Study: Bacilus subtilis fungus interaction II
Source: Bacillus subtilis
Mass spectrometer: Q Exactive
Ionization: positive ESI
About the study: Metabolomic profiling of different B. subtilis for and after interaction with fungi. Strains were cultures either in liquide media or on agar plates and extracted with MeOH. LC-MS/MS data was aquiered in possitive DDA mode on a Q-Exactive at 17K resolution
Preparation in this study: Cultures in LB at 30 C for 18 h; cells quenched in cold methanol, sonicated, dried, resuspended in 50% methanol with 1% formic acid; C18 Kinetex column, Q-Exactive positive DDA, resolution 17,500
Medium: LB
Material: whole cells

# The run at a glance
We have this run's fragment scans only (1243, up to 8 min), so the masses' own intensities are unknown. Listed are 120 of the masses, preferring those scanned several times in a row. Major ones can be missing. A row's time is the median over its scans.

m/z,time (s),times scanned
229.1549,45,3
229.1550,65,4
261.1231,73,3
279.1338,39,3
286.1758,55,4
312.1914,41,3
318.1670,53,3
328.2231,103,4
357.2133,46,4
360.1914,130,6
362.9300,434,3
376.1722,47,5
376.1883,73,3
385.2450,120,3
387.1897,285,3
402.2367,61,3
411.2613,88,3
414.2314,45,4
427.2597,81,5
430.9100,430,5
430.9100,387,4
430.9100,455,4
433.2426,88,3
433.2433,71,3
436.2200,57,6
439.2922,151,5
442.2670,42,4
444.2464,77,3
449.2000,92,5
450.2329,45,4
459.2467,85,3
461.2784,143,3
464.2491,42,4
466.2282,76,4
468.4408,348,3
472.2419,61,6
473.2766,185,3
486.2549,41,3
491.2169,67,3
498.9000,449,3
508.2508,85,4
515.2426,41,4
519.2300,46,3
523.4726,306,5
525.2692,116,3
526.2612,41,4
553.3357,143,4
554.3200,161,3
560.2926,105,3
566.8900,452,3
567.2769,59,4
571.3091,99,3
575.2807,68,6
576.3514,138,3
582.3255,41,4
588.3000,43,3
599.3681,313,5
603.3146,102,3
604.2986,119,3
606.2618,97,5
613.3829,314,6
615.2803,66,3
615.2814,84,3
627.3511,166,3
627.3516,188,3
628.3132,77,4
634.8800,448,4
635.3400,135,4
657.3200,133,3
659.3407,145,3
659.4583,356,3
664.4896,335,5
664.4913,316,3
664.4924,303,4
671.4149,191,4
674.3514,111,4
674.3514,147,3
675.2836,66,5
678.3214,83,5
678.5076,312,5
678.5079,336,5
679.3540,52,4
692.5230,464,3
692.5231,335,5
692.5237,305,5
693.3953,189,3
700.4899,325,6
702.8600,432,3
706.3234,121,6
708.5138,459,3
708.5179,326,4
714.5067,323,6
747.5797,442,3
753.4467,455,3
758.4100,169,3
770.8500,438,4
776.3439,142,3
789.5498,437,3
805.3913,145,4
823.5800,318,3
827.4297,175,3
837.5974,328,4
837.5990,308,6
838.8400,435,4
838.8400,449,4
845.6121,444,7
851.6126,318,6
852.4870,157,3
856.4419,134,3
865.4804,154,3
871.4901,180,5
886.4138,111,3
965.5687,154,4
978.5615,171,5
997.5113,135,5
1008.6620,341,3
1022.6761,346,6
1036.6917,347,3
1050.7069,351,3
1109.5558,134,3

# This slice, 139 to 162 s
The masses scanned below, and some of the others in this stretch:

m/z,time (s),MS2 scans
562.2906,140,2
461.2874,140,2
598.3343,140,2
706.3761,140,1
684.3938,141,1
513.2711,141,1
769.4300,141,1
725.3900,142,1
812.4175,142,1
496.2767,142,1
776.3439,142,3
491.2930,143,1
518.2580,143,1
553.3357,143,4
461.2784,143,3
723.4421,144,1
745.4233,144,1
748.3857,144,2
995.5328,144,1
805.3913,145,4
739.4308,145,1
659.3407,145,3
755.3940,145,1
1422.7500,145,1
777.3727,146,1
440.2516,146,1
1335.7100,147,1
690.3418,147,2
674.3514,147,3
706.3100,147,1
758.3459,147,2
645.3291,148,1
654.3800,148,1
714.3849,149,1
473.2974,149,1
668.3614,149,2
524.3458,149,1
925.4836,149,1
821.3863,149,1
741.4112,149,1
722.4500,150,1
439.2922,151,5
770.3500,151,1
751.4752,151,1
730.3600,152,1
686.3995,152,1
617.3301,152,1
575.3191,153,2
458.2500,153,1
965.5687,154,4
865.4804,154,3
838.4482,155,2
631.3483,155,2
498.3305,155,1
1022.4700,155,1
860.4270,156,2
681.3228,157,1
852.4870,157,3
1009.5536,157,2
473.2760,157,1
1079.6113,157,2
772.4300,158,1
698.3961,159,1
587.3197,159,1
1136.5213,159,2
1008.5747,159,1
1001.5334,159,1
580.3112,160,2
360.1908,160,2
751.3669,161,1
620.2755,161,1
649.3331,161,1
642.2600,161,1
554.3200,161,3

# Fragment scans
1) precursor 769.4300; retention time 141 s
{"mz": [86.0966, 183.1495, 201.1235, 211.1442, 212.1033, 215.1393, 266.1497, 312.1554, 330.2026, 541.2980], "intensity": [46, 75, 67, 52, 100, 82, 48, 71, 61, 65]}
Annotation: Small ions: 86.0966 C5H12N+. Formula: undetermined. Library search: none.

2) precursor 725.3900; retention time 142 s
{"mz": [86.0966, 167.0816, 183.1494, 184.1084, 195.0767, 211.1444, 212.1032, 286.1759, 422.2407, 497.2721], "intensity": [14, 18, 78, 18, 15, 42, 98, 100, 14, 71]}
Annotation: Small ions: 167.0816 C8H11N2O2+, 86.0966 C5H12N+. Formula: undetermined. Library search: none.

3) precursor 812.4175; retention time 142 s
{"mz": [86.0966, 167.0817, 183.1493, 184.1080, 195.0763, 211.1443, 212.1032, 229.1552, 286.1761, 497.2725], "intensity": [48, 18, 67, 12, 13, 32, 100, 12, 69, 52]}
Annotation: The ion is C35H58N9O13+. Estimated probability 0.94.

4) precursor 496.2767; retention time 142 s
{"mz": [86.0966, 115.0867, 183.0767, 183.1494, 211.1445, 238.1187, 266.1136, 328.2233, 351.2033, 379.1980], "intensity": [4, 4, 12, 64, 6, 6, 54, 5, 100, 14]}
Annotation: Likely formula C23H37N5O7 ([M+H]+, ion C23H38N5O7+). Estimated probability 0.98. Likely class: Polypeptides.
Candidates for C23H37N5O7 [M+H]+, with the chance of each:
  CCC(C)C(NC(=O)C1CCCN1C(=O)CNC(=O)C1CCC(=O)N1)C(=O)NC(C(=O)O)C(C)C (in silico): 15%
  CC(C)CC(NC(=O)C1CCCN1C(=O)CNC(=O)C1CCC(=O)N1)C(=O)NC(C(=O)O)C(C)C (in silico): 4%
  not listed: 81%

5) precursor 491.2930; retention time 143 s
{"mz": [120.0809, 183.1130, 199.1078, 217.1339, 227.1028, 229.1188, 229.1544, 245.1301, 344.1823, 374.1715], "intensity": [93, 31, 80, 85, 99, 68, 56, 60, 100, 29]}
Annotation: Small ions: 120.0809 C8H10N+. Formula: undetermined. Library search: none.

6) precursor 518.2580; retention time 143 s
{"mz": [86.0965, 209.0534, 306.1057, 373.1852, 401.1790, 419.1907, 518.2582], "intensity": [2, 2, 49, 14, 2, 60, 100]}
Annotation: Appears at about the same time as scan 4, and the two masses fit one molecule, C23H37N5O7, as [M+H]+ there and [M+Na]+ here. So this ion is probably C23H37N5NaO7+.
Candidates for C23H37N5O7 [M+Na]+, with the chance of each:
  CCC(C)C(NC(=O)C1CCCN1C(=O)CNC(=O)C1CCC(=O)N1)C(=O)NC(C(=O)O)C(C)C (in silico): 15%
  CC(C)CC(NC(=O)C1CCCN1C(=O)CNC(=O)C1CCC(=O)N1)C(=O)NC(C(=O)O)C(C)C (in silico): 7%
  not listed: 78%

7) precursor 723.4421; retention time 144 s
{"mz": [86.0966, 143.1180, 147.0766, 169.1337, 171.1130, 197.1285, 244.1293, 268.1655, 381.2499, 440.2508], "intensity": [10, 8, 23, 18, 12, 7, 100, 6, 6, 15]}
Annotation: Likely formula C34H58N8O9 ([M+H]+, ion C34H59N8O9+). Estimated probability 0.95.

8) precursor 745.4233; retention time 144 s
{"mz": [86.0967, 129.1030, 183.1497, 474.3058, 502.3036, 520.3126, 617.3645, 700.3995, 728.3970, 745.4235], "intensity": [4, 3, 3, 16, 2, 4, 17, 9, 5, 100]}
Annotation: Elutes with scan 7, and together they fit one molecule, C34H58N8O9, as [M+H]+ there and [M+Na]+ here. The ion is then C34H58N8NaO9+.

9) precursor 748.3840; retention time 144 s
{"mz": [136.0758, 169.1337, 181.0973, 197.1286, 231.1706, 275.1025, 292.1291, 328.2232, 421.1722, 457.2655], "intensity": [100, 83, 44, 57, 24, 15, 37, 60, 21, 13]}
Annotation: Tentatively CC(C)CC(NC(=O)C(NC(=O)C1CCCN1C(=O)C(CCC(=O)O)NC(=O)C(CCC(N)=O)NC(=O)C(N)Cc1ccc(O)cc1)C(C)C)C(=O)O or a related isomer (C35H53N7O11, [M+H]+). Estimated probability 0.52.
Candidates for C35H53N7O11 [M+H]+, with the chance of each:
  CC(C)CC(NC(=O)C(NC(=O)C1CCCN1C(=O)C(CCC(=O)O)NC(=O)C(CCC(N)=O)NC(=O)C(N)Cc1ccc(O)cc1)C(C)C)C(=O)O: 37%
  not listed: 63%

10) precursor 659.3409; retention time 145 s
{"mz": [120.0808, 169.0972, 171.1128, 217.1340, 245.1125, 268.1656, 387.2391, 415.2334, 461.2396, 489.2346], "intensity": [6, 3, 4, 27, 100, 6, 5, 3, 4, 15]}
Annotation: [M+H]+ of C32H46N6O9; probably CC(NC(=O)C(N)C(C)C)C(=O)N1CCCC1C(=O)NC(Cc1ccccc1)C(=O)N1CCCC1C(=O)NC(CCC(=O)O)C(=O)O or a near isomer. Estimated probability 0.79. Likely class: Carboxylic acids and derivatives.

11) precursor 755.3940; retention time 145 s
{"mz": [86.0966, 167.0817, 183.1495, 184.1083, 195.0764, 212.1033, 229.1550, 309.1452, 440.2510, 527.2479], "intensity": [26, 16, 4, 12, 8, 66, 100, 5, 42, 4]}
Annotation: Likely formula C33H54N8O12 ([M+H]+, ion C33H55N8O12+). Estimated probability 0.95.

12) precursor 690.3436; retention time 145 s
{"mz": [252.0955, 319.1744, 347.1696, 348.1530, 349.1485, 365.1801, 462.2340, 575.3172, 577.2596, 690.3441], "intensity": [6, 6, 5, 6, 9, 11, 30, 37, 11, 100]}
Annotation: Likely formula C30H49N7O10 ([M+Na]+, ion C30H49N7NaO10+). Estimated probability 0.99.

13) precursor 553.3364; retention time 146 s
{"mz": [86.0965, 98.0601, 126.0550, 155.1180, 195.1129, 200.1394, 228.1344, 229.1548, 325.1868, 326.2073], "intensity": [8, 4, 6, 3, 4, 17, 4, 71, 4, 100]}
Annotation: Tentatively CCC(C)C(NC(=O)C(N)CC(N)=O)C(=O)N1CCCC1C(=O)N1CCCC1C(=O)NC(CC(C)C)C(=O)O or a related isomer (C26H44N6O7, [M+H]+). This scan alone may not settle the call. Estimated probability 0.52.

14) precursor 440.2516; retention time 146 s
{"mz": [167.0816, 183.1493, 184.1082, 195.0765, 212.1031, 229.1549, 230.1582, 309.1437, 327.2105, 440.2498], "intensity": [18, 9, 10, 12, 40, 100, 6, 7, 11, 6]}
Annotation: The ion is C20H34N5O6+. May be an in-source fragment. Estimated probability 0.98.

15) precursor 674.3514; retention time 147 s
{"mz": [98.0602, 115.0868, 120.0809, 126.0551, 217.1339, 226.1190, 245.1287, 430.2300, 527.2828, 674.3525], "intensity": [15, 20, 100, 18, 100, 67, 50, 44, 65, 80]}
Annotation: [M+H]+ of C32H47N7O9; probably CC(C)C(NC(=O)C(CO)NC(=O)C(CCC(N)=O)NC(=O)C1CCCN1C(=O)C1CCCN1C(=O)C(N)Cc1ccccc1)C(=O)O or a near isomer. Estimated probability 0.75. Likely class: Polypeptides.

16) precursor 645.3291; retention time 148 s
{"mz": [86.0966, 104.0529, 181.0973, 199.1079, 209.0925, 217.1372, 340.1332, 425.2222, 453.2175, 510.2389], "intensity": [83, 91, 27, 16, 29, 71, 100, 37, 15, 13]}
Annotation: Likely formula C28H48N6O9S ([M+H]+, ion C28H49N6O9S+). Estimated probability 0.94.

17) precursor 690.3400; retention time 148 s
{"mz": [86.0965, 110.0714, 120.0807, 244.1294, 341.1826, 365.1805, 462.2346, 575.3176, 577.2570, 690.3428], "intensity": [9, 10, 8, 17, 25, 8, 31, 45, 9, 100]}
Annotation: Small ions: 120.0807 C8H10N+, 110.0714 C5H8N3+, 86.0965 C5H12N+. Formula: undetermined. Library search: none.

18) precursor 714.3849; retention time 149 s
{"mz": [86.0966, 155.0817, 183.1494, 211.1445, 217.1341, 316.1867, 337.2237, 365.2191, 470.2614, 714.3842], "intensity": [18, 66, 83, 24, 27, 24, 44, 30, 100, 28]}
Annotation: Likely formula C35H51N7O9 ([M+H]+, ion C35H52N7O9+). Estimated probability 0.99.
Candidates for C35H51N7O9 [M+H]+, with the chance of each:
  CCC(C)C(NC(=O)C1CCCN1C(=O)CNC(=O)C1CCCN1C(=O)C(Cc1ccccc1)NC(=O)C1CCCN1)C(=O)NC(CO)C(=O)O (in silico): 13%
  not listed: 87%

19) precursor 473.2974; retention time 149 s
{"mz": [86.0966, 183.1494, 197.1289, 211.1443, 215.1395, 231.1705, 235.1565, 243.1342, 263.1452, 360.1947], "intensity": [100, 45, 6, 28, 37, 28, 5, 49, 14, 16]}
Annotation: Likely formula C22H40N4O7 ([M+H]+, ion C22H41N4O7+). Estimated probability 0.98.

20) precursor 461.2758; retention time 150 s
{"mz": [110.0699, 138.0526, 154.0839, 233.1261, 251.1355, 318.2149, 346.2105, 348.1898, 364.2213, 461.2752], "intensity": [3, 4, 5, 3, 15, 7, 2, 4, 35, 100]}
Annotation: Likely formula C22H38N4O5 ([M+Na]+, ion C22H38N4NaO5+). Estimated probability 0.99.
Candidates for C22H38N4O5 [M+Na]+, with the chance of each:
  CC(C)CC(N)C(=O)N1CCCC1C(=O)NC(CC(C)C)C(=O)N1CCCC1C(=O)O (in silico): 7%
  CCC(C)C(NC(=O)C1CCCN1C(=O)C(N)CC(C)C)C(=O)N1CCCC1C(=O)O (in silico): 5%
  CCC(C)C(N)C(=O)N1CCCC1C(=O)NC(CC(C)C)C(=O)N1CCCC1C(=O)O (in silico): 3%
  not listed: 85%

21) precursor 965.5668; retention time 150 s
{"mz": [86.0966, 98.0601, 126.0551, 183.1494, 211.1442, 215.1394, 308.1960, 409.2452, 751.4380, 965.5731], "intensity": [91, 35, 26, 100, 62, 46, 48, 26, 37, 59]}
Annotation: Tentative composition C45H77N10O13+. Estimated probability 0.51.

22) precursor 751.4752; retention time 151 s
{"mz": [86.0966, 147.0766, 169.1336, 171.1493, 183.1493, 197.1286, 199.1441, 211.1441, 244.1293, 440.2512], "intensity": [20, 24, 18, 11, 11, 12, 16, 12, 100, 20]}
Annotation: Likely formula C36H62N8O9 ([M+H]+, ion C36H63N8O9+). This scan alone may not settle the call. Estimated probability 0.82.

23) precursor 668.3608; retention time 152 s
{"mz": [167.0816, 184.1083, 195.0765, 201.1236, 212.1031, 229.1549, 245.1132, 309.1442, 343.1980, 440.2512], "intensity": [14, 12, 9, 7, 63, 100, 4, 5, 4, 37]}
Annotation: Elutes with scan 12, and the two masses fit one molecule, C30H49N7O10, as [M+Na]+ there and [M+H]+ here. The ion is then C30H50N7O10+.

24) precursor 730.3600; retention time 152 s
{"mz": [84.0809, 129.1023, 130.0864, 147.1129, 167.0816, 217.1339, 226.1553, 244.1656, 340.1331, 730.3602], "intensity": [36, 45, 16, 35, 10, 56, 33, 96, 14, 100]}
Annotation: Likely formula C35H51N7O8S ([M+H]+, ion C35H52N7O8S+). Estimated probability 0.96.

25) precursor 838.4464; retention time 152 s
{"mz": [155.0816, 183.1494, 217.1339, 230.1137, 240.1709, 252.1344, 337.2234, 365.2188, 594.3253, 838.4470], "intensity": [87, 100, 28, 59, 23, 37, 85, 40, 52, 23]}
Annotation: Likely formula C41H59N9O10 ([M+H]+, ion C41H60N9O10+). Estimated probability 0.95.
Candidates for C41H59N9O10 [M+H]+, with the chance of each:
  CCC(C)C(NC(=O)C1CCCN1C(=O)CNC(=O)C1CCCN1C(=O)C(Cc1ccccc1)NC(=O)C1CCCN1)C(=O)N1CCCC1C(=O)NC(CC(N)=O)C(=O)O: 45%
  CC(C)CC(NC(=O)C1CCCN1C(=O)CNC(=O)C1CCCN1C(=O)C(Cc1ccccc1)NC(=O)C1CCCN1)C(=O)N1CCCC1C(=O)NC(CC(N)=O)C(=O)O (in silico): 4%
  not listed: 51%

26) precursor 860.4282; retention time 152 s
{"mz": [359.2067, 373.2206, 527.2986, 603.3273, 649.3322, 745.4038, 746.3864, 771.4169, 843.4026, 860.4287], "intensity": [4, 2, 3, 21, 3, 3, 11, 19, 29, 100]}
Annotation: Elutes with scan 25, and the two masses fit one molecule, C41H59N9O10, as [M+H]+ there and [M+Na]+ here. So this ion is probably C41H59N9NaO10+.
Candidates for C41H59N9O10 [M+Na]+, with the chance of each:
  CCC(C)C(NC(=O)C1CCCN1C(=O)CNC(=O)C1CCCN1C(=O)C(Cc1ccccc1)NC(=O)C1CCCN1)C(=O)N1CCCC1C(=O)NC(CC(N)=O)C(=O)O: 22%
  CC(C)CC(NC(=O)C1CCCN1C(=O)CNC(=O)C1CCCN1C(=O)C(Cc1ccccc1)NC(=O)C1CCCN1)C(=O)N1CCCC1C(=O)NC(CC(N)=O)C(=O)O (in silico): 9%
  not listed: 69%

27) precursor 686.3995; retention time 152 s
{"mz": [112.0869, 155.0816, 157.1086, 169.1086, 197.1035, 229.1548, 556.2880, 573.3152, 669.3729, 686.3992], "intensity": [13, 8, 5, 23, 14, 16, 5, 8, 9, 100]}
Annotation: Neutral losses: NH3 to 669.3729. Tentatively CCC(C)C(NC(=O)C1CCCN1C(=O)C(Cc1ccccc1)NC(=O)C1CCCN1C(=O)CNC(=O)C(N)CCCNC(=N)N)C(=O)O or a related isomer (C33H51N9O7, [M+H]+). Estimated probability 0.69.

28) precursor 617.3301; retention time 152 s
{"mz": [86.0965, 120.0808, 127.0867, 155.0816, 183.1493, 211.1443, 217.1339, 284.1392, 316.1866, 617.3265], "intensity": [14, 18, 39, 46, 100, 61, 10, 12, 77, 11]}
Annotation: Likely formula C30H44N6O8 ([M+H]+, ion C30H45N6O8+). Estimated probability 0.98.
Candidates for C30H44N6O8 [M+H]+, with the chance of each:
  CC(C)CC(NC(=O)C1CCCN1C(=O)C(Cc1ccccc1)NC(=O)C1CCCN1C(=O)CN)C(=O)NC(CO)C(=O)O (in silico): 8%
  CCC(C)C(NC(=O)C1CCCN1C(=O)C(Cc1ccccc1)NC(=O)C1CCCN1C(=O)CN)C(=O)NC(CO)C(=O)O (in silico): 8%
  not listed: 84%

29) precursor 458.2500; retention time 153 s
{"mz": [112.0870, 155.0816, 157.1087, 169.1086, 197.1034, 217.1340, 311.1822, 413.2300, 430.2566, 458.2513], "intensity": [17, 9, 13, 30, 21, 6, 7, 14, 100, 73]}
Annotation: Tentative composition C22H32N7O4+. Estimated probability 0.80.
Candidates for C22H31N7O4 [M+H]+, with the chance of each:
  N=C(N)NCCCC1NC(=O)CNC(=O)C2CCCN2C(=O)C(Cc2ccccc2)NC1=O (in silico): 8%
  N=C(N)NCCCC1NC(=O)C(Cc2ccccc2)NC(=O)C2CCCN2C(=O)CNC1=O (in silico): 4%
  not listed: 88%

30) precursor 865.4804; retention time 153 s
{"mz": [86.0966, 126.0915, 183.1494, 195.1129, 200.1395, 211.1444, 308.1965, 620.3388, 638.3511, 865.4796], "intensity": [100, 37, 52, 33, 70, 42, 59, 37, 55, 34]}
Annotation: Small ions: 126.0915 C7H12NO+, 86.0966 C5H12N+. Formula: undetermined. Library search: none.

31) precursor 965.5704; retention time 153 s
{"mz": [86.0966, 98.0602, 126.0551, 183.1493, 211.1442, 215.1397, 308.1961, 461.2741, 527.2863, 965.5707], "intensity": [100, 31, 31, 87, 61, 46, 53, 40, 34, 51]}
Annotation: Small ions: 126.0551 C6H8NO2+, 98.0602 C5H8NO+, 86.0966 C5H12N+. Formula: undetermined. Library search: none.

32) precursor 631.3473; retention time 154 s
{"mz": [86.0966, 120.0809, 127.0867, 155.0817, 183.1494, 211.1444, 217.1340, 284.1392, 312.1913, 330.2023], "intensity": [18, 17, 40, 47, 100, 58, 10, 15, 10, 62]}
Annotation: Likely formula C31H46N6O8 ([M+H]+, ion C31H47N6O8+). Estimated probability 0.97.

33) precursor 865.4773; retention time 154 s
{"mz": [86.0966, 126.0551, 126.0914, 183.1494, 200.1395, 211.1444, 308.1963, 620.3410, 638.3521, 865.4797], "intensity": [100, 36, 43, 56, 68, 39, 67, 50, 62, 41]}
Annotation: Small ions: 126.0914 C7H12NO+, 126.0551 C6H8NO2+, 86.0966 C5H12N+. Formula: undetermined. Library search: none.

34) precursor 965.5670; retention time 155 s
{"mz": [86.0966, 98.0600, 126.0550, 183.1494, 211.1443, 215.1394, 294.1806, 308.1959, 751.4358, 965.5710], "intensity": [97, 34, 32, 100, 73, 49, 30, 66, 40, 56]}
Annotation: Tentative composition C45H77N10O13+. Estimated probability 0.51.

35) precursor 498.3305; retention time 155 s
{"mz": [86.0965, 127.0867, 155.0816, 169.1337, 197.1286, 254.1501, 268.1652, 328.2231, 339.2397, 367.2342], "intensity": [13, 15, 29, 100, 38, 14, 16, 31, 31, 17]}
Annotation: Likely formula C24H43N5O6 ([M+H]+, ion C24H44N5O6+). Estimated probability 0.99.

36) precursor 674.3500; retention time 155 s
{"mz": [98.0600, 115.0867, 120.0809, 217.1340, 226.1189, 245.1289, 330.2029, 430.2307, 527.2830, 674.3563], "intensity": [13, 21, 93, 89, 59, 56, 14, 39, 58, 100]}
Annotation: Small ions: 120.0809 C8H10N+, 115.0867 C5H11N2O+, 98.0600 C5H8NO+. Tentative formulas, best first: C31H52N3O13+, score 0.13. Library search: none.

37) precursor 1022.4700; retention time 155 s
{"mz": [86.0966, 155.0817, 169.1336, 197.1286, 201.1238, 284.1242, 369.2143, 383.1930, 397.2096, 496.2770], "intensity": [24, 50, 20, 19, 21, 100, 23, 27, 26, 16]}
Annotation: Small ions: 169.1336 C9H17N2O+, 155.0817 C7H11N2O2+, 86.0966 C5H12N+. Formula: undetermined. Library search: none.

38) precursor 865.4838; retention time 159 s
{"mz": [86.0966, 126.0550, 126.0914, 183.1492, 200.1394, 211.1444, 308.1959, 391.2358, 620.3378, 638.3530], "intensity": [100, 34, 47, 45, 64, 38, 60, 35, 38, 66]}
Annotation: Small ions: 126.0914 C7H12NO+, 126.0550 C6H8NO2+, 86.0966 C5H12N+. Formula: undetermined. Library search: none.

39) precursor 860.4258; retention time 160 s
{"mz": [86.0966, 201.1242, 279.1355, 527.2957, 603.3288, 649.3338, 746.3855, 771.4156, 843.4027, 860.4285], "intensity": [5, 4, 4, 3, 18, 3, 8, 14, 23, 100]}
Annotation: Comes out with scan 25, and together they fit one molecule, C41H59N9O10, as [M+H]+ there and [M+Na]+ here. The ion is then C41H59N9NaO10+.
Candidates for C41H59N9O10 [M+Na]+, with the chance of each:
  CCC(C)C(NC(=O)C1CCCN1C(=O)CNC(=O)C1CCCN1C(=O)C(Cc1ccccc1)NC(=O)C1CCCN1)C(=O)N1CCCC1C(=O)NC(CC(N)=O)C(=O)O: 16%
  CC(C)CC(NC(=O)C1CCCN1C(=O)CNC(=O)C1CCCN1C(=O)C(Cc1ccccc1)NC(=O)C1CCCN1)C(=O)N1CCCC1C(=O)NC(CC(N)=O)C(=O)O (in silico): 6%
  not listed: 78%

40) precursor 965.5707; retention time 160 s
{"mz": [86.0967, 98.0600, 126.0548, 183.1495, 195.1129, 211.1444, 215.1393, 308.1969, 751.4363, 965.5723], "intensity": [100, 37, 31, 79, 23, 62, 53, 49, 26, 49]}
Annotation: Tentative composition C45H77N10O13+. Estimated probability 0.51.

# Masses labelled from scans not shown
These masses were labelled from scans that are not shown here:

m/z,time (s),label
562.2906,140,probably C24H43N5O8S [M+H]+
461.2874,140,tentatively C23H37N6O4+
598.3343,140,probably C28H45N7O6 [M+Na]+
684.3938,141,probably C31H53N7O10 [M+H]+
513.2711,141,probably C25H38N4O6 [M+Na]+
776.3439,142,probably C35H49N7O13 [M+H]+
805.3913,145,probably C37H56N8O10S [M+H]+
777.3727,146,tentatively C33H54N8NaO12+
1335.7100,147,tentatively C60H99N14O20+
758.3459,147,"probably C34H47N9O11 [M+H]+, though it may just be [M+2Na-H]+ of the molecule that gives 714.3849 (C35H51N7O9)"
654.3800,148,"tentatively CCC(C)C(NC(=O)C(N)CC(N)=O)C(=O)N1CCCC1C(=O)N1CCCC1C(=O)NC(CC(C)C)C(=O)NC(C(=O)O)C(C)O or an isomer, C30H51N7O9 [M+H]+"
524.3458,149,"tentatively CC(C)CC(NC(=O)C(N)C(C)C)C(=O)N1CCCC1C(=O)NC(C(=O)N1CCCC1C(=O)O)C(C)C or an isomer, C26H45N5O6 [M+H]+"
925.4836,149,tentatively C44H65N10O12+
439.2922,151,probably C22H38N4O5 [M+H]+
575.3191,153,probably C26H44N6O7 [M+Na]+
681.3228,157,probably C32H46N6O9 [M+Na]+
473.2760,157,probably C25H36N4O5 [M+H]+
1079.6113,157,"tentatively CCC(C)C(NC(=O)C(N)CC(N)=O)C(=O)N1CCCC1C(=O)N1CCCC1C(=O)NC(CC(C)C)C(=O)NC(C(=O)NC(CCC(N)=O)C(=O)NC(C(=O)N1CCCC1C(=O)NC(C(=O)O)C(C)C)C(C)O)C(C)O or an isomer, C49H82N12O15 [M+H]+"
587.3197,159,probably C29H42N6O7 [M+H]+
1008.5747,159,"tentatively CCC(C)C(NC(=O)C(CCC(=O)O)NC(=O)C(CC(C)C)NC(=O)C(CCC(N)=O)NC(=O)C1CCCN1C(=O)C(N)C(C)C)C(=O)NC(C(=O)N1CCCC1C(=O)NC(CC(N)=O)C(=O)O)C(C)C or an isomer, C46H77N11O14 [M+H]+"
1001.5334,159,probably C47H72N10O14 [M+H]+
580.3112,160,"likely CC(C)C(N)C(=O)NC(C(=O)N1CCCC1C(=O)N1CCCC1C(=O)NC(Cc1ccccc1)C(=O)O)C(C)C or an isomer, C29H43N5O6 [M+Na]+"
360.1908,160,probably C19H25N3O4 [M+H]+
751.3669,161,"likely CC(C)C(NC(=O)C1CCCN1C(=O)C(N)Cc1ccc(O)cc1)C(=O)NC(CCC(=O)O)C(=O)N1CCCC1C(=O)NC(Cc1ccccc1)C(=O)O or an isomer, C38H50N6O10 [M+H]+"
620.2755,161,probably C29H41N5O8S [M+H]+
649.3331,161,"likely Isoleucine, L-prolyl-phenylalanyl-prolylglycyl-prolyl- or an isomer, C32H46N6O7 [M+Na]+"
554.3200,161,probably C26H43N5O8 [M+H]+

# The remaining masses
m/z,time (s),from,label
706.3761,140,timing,probably [M+Na]+ of the molecule that gives 684.3938 (C31H53N7O10)
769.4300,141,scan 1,unassigned
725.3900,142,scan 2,unassigned
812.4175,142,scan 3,C35H58N9O13+
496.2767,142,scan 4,probably C23H37N5O7 [M+H]+
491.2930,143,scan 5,unassigned
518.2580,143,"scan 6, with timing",probably [M+Na]+ of the molecule that gives 496.2767 (C23H37N5O7)
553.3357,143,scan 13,"tentatively CCC(C)C(NC(=O)C(N)CC(N)=O)C(=O)N1CCCC1C(=O)N1CCCC1C(=O)NC(CC(C)C)C(=O)O or an isomer, C26H44N6O7 [M+H]+"
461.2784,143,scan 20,probably C22H38N4O5 [M+Na]+
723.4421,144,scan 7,probably C34H58N8O9 [M+H]+
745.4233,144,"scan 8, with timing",probably [M+Na]+ of the molecule that gives 723.4421 (C34H58N8O9)
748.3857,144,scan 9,"tentatively CC(C)CC(NC(=O)C(NC(=O)C1CCCN1C(=O)C(CCC(=O)O)NC(=O)C(CCC(N)=O)NC(=O)C(N)Cc1ccc(O)cc1)C(C)C)C(=O)O or an isomer, C35H53N7O11 [M+H]+"
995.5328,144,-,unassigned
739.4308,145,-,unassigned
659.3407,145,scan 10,"likely CC(NC(=O)C(N)C(C)C)C(=O)N1CCCC1C(=O)NC(Cc1ccccc1)C(=O)N1CCCC1C(=O)NC(CCC(=O)O)C(=O)O or an isomer, C32H46N6O9 [M+H]+"
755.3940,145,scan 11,probably C33H54N8O12 [M+H]+
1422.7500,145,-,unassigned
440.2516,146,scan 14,C20H34N5O6+
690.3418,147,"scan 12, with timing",probably [M+Na]+ of the molecule that gives 668.3614 (C30H49N7O10)
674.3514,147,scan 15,"likely CC(C)C(NC(=O)C(CO)NC(=O)C(CCC(N)=O)NC(=O)C1CCCN1C(=O)C1CCCN1C(=O)C(N)Cc1ccccc1)C(=O)O or an isomer, C32H47N7O9 [M+H]+"
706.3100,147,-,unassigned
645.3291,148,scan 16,probably C28H48N6O9S [M+H]+
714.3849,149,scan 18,probably C35H51N7O9 [M+H]+
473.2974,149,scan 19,probably C22H40N4O7 [M+H]+
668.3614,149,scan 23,probably C30H49N7O10 [M+H]+
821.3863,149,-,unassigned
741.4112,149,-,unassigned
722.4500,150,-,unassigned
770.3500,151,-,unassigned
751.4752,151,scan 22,probably C36H62N8O9 [M+H]+
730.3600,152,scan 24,probably C35H51N7O8S [M+H]+
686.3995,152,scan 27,"tentatively CCC(C)C(NC(=O)C1CCCN1C(=O)C(Cc1ccccc1)NC(=O)C1CCCN1C(=O)CNC(=O)C(N)CCCNC(=N)N)C(=O)O or an isomer, C33H51N9O7 [M+H]+"
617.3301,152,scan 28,probably C30H44N6O8 [M+H]+
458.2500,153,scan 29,tentatively C22H32N7O4+
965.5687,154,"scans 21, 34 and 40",tentatively C45H77N10O13+
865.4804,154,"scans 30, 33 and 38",unassigned
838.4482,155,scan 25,probably C41H59N9O10 [M+H]+
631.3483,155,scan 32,probably C31H46N6O8 [M+H]+
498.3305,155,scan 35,probably C24H43N5O6 [M+H]+
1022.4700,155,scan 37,unassigned
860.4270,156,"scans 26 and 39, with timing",probably [M+Na]+ of the molecule that gives 838.4482 (C41H59N9O10)
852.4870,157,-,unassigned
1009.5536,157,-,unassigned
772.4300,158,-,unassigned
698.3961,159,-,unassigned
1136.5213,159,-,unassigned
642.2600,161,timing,probably [M+Na]+ of the molecule that gives 620.2755 (C29H41N5O8S)

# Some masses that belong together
- At 141 s, 2 masses probably come from one molecule, C31H53N7O10: 684.3938 [M+H]+ and 706.3761 [M+Na]+.
- At 142 s, 2 masses probably come from one molecule, C23H37N5O7: 496.2767 [M+H]+ and 518.2580 [M+Na]+.
- At 144 s, 2 masses probably come from one molecule, C34H58N8O9: 723.4421 [M+H]+ and 745.4233 [M+Na]+.
- At 149 s, 2 masses probably come from one molecule, C30H49N7O10: 668.3614 [M+H]+ and 690.3418 [M+Na]+.
- At 155 s, 2 masses probably come from one molecule, C41H59N9O10: 838.4482 [M+H]+ and 860.4270 [M+Na]+.
- At 161 s, 2 masses probably come from one molecule, C29H41N5O8S: 620.2755 [M+H]+ and 642.2600 [M+Na]+.